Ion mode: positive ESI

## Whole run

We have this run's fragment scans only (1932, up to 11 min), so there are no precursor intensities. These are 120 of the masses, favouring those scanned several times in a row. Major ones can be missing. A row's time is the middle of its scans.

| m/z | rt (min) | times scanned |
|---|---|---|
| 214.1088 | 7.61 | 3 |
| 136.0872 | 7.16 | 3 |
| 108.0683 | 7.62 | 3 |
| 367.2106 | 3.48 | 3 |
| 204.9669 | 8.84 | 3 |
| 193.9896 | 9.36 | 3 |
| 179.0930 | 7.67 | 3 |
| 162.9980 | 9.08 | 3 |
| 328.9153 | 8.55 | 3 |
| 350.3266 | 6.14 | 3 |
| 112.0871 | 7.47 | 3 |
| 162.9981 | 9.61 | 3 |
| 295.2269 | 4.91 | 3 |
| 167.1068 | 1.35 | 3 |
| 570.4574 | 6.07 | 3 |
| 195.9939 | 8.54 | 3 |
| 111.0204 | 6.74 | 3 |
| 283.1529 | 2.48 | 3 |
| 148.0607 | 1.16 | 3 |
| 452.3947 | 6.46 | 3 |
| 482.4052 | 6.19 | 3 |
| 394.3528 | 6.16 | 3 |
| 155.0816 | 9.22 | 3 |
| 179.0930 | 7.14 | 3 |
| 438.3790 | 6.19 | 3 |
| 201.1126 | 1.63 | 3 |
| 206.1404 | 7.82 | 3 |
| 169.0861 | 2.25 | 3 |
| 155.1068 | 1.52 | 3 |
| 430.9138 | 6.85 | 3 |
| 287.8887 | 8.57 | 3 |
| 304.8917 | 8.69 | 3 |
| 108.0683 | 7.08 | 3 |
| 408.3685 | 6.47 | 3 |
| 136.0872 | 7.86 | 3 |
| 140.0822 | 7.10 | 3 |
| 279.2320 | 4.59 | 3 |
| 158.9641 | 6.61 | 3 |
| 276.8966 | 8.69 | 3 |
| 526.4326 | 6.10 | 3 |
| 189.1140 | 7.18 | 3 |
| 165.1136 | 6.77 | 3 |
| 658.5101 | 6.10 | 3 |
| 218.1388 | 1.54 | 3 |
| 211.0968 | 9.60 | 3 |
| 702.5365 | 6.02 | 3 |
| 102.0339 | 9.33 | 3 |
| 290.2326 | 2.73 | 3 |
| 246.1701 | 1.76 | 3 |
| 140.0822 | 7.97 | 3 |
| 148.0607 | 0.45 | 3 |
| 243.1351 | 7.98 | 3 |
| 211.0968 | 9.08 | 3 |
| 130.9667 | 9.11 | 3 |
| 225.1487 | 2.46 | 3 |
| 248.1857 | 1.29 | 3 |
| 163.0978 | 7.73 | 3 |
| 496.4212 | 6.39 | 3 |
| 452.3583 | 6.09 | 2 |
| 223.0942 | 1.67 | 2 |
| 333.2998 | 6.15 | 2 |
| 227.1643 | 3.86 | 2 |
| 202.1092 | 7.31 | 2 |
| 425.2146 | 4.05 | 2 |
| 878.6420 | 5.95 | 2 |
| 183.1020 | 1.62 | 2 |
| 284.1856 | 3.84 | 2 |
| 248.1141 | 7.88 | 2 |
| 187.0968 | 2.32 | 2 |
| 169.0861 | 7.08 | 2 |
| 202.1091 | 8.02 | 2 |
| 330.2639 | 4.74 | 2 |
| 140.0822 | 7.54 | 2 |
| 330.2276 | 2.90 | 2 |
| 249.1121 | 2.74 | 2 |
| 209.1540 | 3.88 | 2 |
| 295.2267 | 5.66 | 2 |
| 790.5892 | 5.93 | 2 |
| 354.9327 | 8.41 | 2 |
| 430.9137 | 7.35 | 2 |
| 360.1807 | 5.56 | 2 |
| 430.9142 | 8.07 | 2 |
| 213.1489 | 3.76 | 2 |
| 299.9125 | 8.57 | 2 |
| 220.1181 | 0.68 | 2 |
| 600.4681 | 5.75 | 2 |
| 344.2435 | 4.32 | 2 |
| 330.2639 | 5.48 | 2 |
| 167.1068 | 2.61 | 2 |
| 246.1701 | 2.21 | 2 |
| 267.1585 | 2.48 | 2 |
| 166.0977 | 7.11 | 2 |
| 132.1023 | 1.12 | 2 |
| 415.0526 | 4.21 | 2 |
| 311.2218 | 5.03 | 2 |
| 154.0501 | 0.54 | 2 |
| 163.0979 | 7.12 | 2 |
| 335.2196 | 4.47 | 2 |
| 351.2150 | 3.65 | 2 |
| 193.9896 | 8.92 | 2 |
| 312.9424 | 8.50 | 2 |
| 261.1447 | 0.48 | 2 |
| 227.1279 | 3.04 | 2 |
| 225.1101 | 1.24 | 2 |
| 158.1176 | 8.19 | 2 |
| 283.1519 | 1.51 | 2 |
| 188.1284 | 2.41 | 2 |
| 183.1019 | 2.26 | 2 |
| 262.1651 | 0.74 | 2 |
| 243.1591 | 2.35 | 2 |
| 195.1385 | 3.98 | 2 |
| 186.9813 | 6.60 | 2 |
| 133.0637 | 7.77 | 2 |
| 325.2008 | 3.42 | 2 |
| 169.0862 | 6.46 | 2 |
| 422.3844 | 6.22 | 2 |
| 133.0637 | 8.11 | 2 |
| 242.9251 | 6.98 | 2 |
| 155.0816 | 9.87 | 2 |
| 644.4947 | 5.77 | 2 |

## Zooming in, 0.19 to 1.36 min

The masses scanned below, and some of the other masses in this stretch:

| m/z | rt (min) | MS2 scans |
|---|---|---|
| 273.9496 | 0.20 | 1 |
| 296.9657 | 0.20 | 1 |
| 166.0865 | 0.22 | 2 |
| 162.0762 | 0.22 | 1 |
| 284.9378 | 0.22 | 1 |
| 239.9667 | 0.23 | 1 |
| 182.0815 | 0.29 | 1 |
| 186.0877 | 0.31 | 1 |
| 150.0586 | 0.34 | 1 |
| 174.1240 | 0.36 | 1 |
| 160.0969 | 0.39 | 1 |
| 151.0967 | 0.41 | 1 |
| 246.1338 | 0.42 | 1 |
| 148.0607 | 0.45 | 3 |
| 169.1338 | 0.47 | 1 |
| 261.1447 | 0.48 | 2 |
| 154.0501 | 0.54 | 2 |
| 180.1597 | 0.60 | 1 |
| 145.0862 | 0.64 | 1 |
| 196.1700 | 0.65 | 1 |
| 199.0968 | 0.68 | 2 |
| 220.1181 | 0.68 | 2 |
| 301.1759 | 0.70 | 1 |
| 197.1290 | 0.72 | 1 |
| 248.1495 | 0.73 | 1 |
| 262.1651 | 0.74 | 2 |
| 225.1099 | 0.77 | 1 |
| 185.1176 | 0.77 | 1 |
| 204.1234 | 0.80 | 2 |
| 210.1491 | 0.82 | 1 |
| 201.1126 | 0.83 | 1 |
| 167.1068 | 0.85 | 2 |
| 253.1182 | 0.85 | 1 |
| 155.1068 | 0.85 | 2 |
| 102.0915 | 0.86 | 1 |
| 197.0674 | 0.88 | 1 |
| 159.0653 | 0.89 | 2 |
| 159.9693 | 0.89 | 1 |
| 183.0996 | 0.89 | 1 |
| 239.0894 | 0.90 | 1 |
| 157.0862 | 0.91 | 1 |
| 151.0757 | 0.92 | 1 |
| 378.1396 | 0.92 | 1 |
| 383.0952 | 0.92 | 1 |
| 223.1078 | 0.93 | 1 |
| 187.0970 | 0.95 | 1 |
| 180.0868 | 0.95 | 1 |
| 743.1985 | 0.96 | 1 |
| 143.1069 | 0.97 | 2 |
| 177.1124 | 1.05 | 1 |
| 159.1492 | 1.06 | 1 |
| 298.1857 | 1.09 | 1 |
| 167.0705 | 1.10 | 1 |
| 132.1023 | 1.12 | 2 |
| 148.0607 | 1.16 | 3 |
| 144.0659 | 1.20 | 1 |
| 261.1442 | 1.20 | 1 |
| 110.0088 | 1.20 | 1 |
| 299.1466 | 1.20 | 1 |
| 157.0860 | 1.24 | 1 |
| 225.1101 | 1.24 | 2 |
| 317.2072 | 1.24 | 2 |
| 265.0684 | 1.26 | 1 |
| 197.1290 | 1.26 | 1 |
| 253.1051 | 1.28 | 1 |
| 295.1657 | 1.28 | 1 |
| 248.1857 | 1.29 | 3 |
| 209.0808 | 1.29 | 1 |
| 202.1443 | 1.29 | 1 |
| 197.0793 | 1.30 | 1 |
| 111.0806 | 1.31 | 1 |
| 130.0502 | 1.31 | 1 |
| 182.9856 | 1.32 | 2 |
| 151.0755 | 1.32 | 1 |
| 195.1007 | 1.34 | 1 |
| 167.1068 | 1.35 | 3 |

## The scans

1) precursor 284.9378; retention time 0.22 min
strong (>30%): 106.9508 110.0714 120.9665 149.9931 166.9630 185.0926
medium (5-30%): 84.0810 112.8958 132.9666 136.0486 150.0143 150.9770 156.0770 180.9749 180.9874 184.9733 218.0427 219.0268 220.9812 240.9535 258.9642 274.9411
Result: Likely inorganic or metal-containing ion. Confidence 0.80.

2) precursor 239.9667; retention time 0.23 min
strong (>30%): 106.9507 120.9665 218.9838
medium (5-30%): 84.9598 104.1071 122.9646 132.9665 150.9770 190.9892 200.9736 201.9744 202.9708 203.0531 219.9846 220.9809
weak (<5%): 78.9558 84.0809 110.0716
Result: Likely inorganic or metal-containing ion. Confidence 0.80.

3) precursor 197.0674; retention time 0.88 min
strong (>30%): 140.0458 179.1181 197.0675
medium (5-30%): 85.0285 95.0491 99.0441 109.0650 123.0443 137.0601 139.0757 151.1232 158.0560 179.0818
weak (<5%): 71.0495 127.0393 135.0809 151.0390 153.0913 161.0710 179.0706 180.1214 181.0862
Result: Ion C7H9N4O3+, likely [M+H]+ of C7H8N4O3; structure open.

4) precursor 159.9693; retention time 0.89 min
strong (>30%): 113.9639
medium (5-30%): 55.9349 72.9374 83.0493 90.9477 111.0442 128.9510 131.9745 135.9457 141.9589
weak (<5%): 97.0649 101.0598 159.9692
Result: Likely inorganic or metal-containing ion. Confidence 0.80.

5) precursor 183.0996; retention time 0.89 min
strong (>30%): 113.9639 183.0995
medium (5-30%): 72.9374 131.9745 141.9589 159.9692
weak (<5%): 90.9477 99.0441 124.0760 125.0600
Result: Likely inorganic or metal-containing ion. This scan alone may not settle the call. Confidence 0.78.

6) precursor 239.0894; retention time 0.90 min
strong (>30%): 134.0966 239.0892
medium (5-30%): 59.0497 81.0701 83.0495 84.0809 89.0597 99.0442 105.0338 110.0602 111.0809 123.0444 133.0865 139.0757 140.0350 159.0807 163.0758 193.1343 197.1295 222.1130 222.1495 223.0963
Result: Fragments with one fitting formula: 139.0757 C8H11O2+, 134.0966 C9H12N+, 133.0865 C6H13O3+, 111.0809 C7H11O+, 110.0602 C6H8NO+, 99.0442 C5H7O2+, 89.0597 C4H9O2+, 84.0809 C5H10N+, 83.0495 C5H7O+, 81.0701 C6H9+, 59.0497 C3H7O+.

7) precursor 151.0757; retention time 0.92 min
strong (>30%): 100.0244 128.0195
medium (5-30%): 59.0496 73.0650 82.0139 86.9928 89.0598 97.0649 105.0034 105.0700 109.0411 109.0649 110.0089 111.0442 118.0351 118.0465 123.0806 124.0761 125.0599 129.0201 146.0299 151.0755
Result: Ion C9H11O2+, likely [M+H]+ of C9H10O2; structure open. Much of the strong signal is not assigned to this ion.

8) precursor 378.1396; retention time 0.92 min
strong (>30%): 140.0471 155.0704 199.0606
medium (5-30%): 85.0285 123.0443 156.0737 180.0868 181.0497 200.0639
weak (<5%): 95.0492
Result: Glucosyringic acid, COc1cc(C(=O)O)cc(OC)c1OC1OC(CO)C(O)C(O)C1O or a close isomer (C15H20O10, [M+NH4]+). Confidence 0.94. Likely class: Tannins.
Peak formulas, by exact mass:
- m/z 199.0606 C9H11O5+
- m/z 181.0497 C9H9O4+
- m/z 180.0868 C6H14NO5+
- m/z 155.0704 C8H11O3+
- m/z 140.0471 C7H8O3+•
- m/z 123.0443 C7H7O2+
- m/z 95.0492 C6H7O+
- m/z 85.0285 C4H5O2+
Structure candidates for C15H20O10 [M+NH4]+, most likely first:
- Glucosyringic acid, COc1cc(C(=O)O)cc(OC)c1OC1OC(CO)C(O)C(O)C1O: 0.40
- Benzoic acid + 1O, 2MeO, O-Hex, COc1cc(C(=O)OC2OC(CO)C(O)C(O)C2O)cc(OC)c1O: 0.12
- other: 0.48

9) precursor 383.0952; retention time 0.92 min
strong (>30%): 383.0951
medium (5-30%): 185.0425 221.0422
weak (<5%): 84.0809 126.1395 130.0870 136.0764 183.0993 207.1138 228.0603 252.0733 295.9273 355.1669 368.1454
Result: Appears at about the same time as scan 8, and together they fit one molecule, C15H20O10, as [M+NH4]+ there and [M+Na]+ here. That would make the ion C15H20NaO10+.
Peak formulas, by exact mass:
- m/z 383.0951 precursor
- m/z 221.0422 C9H10NaO5+
- m/z 185.0425 C6H10NaO5+
- m/z 183.0993 C8H16NaO3+
Structure candidates for C15H20O10 [M+Na]+, most likely first:
- Benzoic acid + 1O, 2MeO, O-Hex, COc1cc(C(=O)OC2OC(CO)C(O)C(O)C2O)cc(OC)c1O: 0.11
- Glucosyringic acid, COc1cc(C(=O)O)cc(OC)c1OC1OC(CO)C(O)C(O)C1O: 0.10
- COc1cc(C(=O)OC2OC(CO)C(O)C(O)C2O)cc(O)c1OC: 0.05
- other: 0.74

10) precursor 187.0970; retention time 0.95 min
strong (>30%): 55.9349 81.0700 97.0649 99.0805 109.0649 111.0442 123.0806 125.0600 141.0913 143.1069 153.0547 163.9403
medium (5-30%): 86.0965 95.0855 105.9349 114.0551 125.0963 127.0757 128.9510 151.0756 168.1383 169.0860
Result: Neutral losses: CO2 to 143.1069, CH2O2 to 141.0913, C2H4O2 to 127.0757, CH2O2 + H2O to 123.0806. Fragments with one fitting formula: 143.1069 C8H15O2+, 141.0913 C8H13O2+, 127.0757 C7H11O2+, 125.0963 C8H13O+, 125.0600 C7H9O2+, 123.0806 C8H11O+, 114.0551 C5H8NO2+, 111.0442 C6H7O2+, 109.0649 C7H9O+, 99.0805 C6H11O+, 97.0649 C6H9O+, 95.0855 C7H11+, 81.0700 C6H9+.

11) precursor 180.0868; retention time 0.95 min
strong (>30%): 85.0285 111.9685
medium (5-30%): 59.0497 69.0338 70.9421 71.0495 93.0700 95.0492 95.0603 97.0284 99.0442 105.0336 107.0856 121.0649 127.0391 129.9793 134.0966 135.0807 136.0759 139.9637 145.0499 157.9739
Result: Ion C6H14NO5+, likely [M+NH4]+ of C6H10O5; structure open. Much of the strong signal is not assigned to this ion.

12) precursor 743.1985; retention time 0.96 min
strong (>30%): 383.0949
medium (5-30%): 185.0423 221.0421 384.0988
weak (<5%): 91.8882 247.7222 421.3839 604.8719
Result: Elutes with scan 8, and together they fit one molecule, C15H20O10, as [M+NH4]+ there and [2M+Na]+ here. The ion is then C30H40NaO20+.
Peak formulas, by exact mass:
- m/z 383.0949 C15H20NaO10+
- m/z 221.0421 C9H10NaO5+
- m/z 185.0423 C6H10NaO5+

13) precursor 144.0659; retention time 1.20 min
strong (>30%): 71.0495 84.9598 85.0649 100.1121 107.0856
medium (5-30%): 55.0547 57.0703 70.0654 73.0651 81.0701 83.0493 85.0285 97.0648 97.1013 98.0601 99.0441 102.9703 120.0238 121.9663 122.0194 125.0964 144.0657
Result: Ion formula probably C6H10NO3+. Another ion of the same compound would help confirm this. Much of the strong signal is not assigned to this ion.

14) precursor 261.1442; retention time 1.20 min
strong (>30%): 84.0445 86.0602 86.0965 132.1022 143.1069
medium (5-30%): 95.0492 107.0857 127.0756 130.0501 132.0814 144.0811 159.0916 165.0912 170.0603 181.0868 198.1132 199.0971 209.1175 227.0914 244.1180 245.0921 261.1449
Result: Tentatively gamma-Glutamylleucine, CC(C)CC(NC(=O)CCC(N)C(=O)O)C(=O)O or a related isomer (C11H20N2O5, [M+H]+). Confidence 0.58.
Peak formulas, by exact mass:
- m/z 261.1449 precursor
- m/z 244.1180 C11H18NO5+ (NH3 lost)
- m/z 199.0971 C10H15O4+ (CH6N2O lost)
- m/z 198.1132 C10H16NO3+ (CH5NO2 lost)
- m/z 181.0868 C10H13O3+
- m/z 165.0912 C10H13O2+
- m/z 159.0916 C10H11N2+
- m/z 144.0811 C10H10N+
- m/z 143.1069 C8H15O2+
- m/z 132.1022 C6H14NO2+
- m/z 132.0814 C9H10N+
- m/z 130.0501 C5H8NO3+
- m/z 127.0756 C7H11O2+
- m/z 107.0857 C8H11+
- m/z 95.0492 C6H7O+
- m/z 86.0965 C5H12N+
- m/z 86.0602 C4H8NO+
- m/z 84.0445 C4H6NO+
Structure candidates for C11H20N2O5 [M+H]+, most likely first:
- gamma-Glutamylleucine, CC(C)CC(NC(=O)CCC(N)C(=O)O)C(=O)O: 0.42
- gamma-Glu-Ile, CCC(C)C(NC(=O)CCC(N)C(=O)O)C(=O)O: 0.13
- Glu-Leu, CC(C)CC(NC(=O)C(N)CCC(=O)O)C(=O)O: 0.03
- other: 0.42

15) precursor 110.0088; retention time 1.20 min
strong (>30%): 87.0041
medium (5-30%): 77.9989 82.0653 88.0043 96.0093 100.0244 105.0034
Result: Likely magnesium adduct ion: MgC3H4NO2+. Confidence 0.94.

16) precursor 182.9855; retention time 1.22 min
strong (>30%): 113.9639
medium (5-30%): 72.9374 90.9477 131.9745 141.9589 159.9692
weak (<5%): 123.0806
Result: Likely inorganic or metal-containing ion. Confidence 0.80.

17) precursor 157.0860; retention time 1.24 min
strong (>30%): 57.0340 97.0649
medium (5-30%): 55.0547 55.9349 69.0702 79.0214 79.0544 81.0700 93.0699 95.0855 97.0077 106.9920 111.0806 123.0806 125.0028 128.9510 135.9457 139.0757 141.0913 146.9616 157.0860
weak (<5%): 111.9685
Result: Ion C8H13O3+, likely [M+H]+ of C8H12O3; structure open. Confidence 0.74.
Peak formulas, by exact mass:
- m/z 157.0860 precursor
- m/z 139.0757 C8H11O2+ (H2O lost)
- m/z 111.0806 C7H11O+ (CH2O2 lost)
- m/z 97.0649 C6H9O+ (C2H4O2 lost)
- m/z 95.0855 C7H11+ (CH2O3 lost)
- m/z 93.0699 C7H9+ (CH2O2 + H2O lost)
- m/z 81.0700 C6H9+ (C2H4O3 lost)
- m/z 79.0544 C6H7+ (C2H6O3 lost)
- m/z 69.0702 C5H9+ (C3H4O3 lost)
- m/z 57.0340 C3H5O+
- m/z 55.0547 C4H7+

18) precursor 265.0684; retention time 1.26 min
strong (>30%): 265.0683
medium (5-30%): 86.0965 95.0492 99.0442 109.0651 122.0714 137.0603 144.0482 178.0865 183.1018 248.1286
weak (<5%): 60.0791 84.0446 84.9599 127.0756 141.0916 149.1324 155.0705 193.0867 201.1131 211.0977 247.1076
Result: Fragments with one fitting formula: 155.0705 C8H11O3+, 141.0916 C8H13O2+, 137.0603 C8H9O2+, 127.0756 C7H11O2+, 122.0714 C6H8N3+, 109.0651 C7H9O+, 99.0442 C5H7O2+, 95.0492 C6H7O+, 86.0965 C5H12N+, 84.0446 C4H6NO+.

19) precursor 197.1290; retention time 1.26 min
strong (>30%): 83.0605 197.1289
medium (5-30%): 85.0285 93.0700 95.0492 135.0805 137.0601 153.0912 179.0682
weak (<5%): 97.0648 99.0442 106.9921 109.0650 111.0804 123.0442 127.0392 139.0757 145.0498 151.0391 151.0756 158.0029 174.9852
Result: Tentative formulas, best first: C10H17N2O2+, score 0.72. Assuming C10H17N2O2+: assigned ions: 153.0912 C9H13O2+, 151.0756 C9H11O2+, 139.0757 C8H11O2+, 137.0601 C8H9O2+, 135.0805 C9H11O+, 123.0442 C7H7O2+, 111.0804 C7H11O+, 109.0650 C7H9O+, 99.0442 C5H7O2+, 97.0648 C6H9O+, 95.0492 C6H7O+, 93.0700 C7H9+, 85.0285 C4H5O2+, 83.0605 C4H7N2+.

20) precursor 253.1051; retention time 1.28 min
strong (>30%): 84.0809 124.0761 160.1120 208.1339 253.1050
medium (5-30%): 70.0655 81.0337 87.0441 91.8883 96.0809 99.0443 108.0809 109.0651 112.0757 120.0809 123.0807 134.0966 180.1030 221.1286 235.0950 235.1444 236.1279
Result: Neutral losses: H2O to 235.0950. Fragments with one fitting formula: 160.1120 C11H14N+, 134.0966 C9H12N+, 124.0761 C7H10NO+, 123.0807 C8H11O+, 120.0809 C8H10N+, 112.0757 C6H10NO+, 109.0651 C7H9O+, 108.0809 C7H10N+, 99.0443 C5H7O2+, 96.0809 C6H10N+, 87.0441 C4H7O2+, 84.0809 C5H10N+, 81.0337 C5H5O+, 70.0655 C4H8N+.

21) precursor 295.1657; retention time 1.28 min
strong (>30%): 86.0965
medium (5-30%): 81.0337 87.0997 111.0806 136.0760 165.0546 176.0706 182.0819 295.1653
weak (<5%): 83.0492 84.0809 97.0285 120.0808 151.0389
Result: Tentatively H-Leu-Tyr-OH, CC(C)CC(N)C(=O)NC(Cc1ccc(O)cc1)C(=O)O or a related isomer (C15H22N2O4, [M+H]+). Confidence 0.61. Likely class: Carboxylic acids and derivatives.
Peak formulas, by exact mass:
- m/z 295.1653 precursor
- m/z 182.0819 C9H12NO3+
- m/z 176.0706 C10H10NO2+
- m/z 165.0546 C9H9O3+
- m/z 151.0389 C8H7O3+
- m/z 136.0760 C8H10NO+
- m/z 120.0808 C8H10N+
- m/z 111.0806 C7H11O+
- m/z 97.0285 C5H5O2+
- m/z 86.0965 C5H12N+
- m/z 84.0809 C5H10N+
- m/z 83.0492 C5H7O+
- m/z 81.0337 C5H5O+

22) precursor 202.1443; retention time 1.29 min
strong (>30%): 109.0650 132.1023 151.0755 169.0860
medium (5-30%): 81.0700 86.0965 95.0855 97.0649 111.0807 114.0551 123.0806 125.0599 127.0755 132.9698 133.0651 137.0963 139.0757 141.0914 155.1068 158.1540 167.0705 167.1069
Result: Ion formula probably C10H20NO3+. Confidence 0.64.
Peak formulas, by exact mass:
- m/z 167.1069 C10H15O2+ (H2O + NH3 lost)
- m/z 158.1540 C9H20NO+ (CO2 lost)
- m/z 155.1068 C9H15O2+ (CH5NO lost)
- m/z 141.0914 C8H13O2+ (C2H7NO lost)
- m/z 139.0757 C8H11O2+
- m/z 137.0963 C9H13O+
- m/z 127.0755 C7H11O2+ (C3H9NO lost)
- m/z 125.0599 C7H9O2+
- m/z 123.0806 C8H11O+
- m/z 111.0807 C7H11O+ (C3H9NO2 lost)
- m/z 109.0650 C7H9O+
- m/z 97.0649 C6H9O+
- m/z 95.0855 C7H11+
- m/z 81.0700 C6H9+

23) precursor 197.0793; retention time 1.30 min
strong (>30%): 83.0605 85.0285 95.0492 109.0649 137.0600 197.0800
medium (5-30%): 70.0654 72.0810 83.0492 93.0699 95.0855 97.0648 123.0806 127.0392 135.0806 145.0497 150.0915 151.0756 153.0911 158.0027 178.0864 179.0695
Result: Neutral losses: H2O to 179.0695. Fragments with one fitting formula: 151.0756 C9H11O2+, 145.0497 C6H9O4+, 137.0600 C8H9O2+, 135.0806 C9H11O+, 127.0392 C6H7O3+, 123.0806 C8H11O+, 109.0649 C7H9O+, 97.0648 C6H9O+, 95.0855 C7H11+, 95.0492 C6H7O+, 93.0699 C7H9+, 85.0285 C4H5O2+, 83.0492 C5H7O+.

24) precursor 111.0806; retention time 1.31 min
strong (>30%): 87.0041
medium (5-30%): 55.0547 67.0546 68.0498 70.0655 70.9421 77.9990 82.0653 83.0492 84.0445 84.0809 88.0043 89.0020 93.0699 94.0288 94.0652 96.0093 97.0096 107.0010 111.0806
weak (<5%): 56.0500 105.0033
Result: Fragments with one fitting formula: 93.0699 C7H9+, 83.0492 C5H7O+, 82.0653 C5H8N+, 70.0655 C4H8N+, 68.0498 C4H6N+, 67.0546 C5H7+, 55.0547 C4H7+.

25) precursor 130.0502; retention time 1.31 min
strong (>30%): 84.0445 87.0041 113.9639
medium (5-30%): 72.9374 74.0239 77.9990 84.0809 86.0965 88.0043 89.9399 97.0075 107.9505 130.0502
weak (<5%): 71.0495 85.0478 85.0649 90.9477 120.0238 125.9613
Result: Ion C5H8NO3+, likely [M+H]+ of C5H7NO3; structure open. Much of the strong signal is not assigned to this ion.

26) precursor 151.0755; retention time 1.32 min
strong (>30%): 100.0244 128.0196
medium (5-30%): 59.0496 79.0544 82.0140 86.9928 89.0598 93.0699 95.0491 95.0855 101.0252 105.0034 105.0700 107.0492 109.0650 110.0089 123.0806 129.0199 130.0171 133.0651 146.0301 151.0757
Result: The ion is C9H11O2+. Much of the strong signal is not assigned to this ion.

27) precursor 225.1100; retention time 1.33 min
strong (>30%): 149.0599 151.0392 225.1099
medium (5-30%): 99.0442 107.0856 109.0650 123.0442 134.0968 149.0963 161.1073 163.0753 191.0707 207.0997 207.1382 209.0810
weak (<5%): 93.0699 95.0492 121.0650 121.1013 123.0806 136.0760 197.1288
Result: Ion formula probably C10H18NaO4+. This scan alone may not settle the call.

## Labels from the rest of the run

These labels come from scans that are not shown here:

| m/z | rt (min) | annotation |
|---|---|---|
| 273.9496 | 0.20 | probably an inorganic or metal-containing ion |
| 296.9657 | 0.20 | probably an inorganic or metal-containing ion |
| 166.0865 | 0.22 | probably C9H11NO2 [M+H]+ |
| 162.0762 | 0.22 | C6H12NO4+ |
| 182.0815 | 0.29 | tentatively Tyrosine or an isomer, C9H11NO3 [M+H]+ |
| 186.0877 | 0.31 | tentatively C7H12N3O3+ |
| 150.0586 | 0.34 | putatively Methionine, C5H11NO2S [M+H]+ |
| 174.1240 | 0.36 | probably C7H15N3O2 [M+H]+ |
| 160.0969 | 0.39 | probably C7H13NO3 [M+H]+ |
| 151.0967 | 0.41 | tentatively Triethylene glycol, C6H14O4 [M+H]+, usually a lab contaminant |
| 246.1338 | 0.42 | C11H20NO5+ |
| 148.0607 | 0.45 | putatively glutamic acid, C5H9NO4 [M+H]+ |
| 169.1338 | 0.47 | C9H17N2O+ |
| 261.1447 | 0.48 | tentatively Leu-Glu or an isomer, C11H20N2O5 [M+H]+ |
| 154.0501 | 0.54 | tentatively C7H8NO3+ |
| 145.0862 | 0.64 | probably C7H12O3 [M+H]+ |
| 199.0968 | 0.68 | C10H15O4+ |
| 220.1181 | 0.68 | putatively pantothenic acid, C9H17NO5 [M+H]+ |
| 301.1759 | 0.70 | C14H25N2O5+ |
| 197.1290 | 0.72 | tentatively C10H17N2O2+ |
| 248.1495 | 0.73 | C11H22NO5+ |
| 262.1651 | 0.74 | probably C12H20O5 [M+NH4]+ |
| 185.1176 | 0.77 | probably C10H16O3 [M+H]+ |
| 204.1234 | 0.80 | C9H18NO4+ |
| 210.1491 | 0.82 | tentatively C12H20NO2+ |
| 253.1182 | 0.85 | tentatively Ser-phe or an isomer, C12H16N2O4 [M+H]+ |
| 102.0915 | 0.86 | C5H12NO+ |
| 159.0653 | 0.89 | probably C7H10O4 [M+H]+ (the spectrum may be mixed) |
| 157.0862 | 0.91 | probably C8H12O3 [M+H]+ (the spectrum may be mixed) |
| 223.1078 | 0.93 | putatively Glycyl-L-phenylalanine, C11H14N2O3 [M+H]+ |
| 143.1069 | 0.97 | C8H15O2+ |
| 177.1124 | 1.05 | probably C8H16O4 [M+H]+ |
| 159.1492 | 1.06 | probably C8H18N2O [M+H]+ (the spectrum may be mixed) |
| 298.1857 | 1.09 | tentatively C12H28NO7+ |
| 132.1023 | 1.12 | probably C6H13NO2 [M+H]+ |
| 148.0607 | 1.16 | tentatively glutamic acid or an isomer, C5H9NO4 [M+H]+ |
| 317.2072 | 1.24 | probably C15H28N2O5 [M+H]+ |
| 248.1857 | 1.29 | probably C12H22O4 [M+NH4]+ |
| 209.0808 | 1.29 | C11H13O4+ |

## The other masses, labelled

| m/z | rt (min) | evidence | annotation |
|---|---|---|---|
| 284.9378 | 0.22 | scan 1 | probably an inorganic or metal-containing ion |
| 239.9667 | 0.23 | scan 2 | probably an inorganic or metal-containing ion |
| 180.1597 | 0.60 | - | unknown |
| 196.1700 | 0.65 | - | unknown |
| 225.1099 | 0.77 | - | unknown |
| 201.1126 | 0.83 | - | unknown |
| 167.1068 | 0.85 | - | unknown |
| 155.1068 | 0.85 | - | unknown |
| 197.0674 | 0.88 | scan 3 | probably C7H8N4O3 [M+H]+ |
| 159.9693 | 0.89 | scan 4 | probably an inorganic or metal-containing ion |
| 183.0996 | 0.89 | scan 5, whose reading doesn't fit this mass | unknown |
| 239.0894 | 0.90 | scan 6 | unknown |
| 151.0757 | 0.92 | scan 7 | probably C9H10O2 [M+H]+ (the spectrum may be mixed) |
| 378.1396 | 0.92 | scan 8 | Glucosyringic acid or an isomer, C15H20O10 [M+NH4]+ |
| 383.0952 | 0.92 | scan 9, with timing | probably [M+Na]+ of the molecule that gives 378.1396 (Glucosyringic acid or an isomer) |
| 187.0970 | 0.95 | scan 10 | unknown |
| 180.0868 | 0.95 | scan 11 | probably C6H10O5 [M+NH4]+ (the spectrum may be mixed) |
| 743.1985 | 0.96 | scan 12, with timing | probably [2M+Na]+ of the molecule that gives 378.1396 (Glucosyringic acid or an isomer) |
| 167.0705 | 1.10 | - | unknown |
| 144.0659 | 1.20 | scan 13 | tentatively C6H10NO3+ (the spectrum may be mixed) |
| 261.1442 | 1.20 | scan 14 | tentatively gamma-Glutamylleucine or an isomer, C11H20N2O5 [M+H]+ |
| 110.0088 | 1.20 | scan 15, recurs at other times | probably a magnesium adduct ion (perhaps background, or a peak's tail) |
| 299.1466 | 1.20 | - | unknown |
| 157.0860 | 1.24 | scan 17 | probably C8H12O3 [M+H]+ |
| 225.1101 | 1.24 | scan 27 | tentatively C10H18NaO4+ |
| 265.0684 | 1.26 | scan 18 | unknown |
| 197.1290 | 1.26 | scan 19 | unknown |
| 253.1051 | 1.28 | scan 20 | unknown |
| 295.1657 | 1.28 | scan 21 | tentatively H-Leu-Tyr-OH or an isomer, C15H22N2O4 [M+H]+ |
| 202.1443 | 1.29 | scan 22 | tentatively C10H20NO3+ |
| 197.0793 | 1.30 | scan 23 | unknown |
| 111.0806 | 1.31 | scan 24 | unknown |
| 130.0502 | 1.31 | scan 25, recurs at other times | probably C5H7NO3 [M+H]+ (the spectrum may be mixed) (perhaps background, or a peak's tail) |
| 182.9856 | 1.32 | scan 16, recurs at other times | probably an inorganic or metal-containing ion (perhaps background, or a peak's tail) |
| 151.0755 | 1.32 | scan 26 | probably C9H11O2+ (the spectrum may be mixed) |
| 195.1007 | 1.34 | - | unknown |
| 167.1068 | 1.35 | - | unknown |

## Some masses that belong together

- At 0.92 min, 3 masses probably come from one molecule, Glucosyringic acid or an isomer (C15H20O10): 378.1396 [M+NH4]+, 383.0952 [M+Na]+ and 743.1985 [2M+Na]+.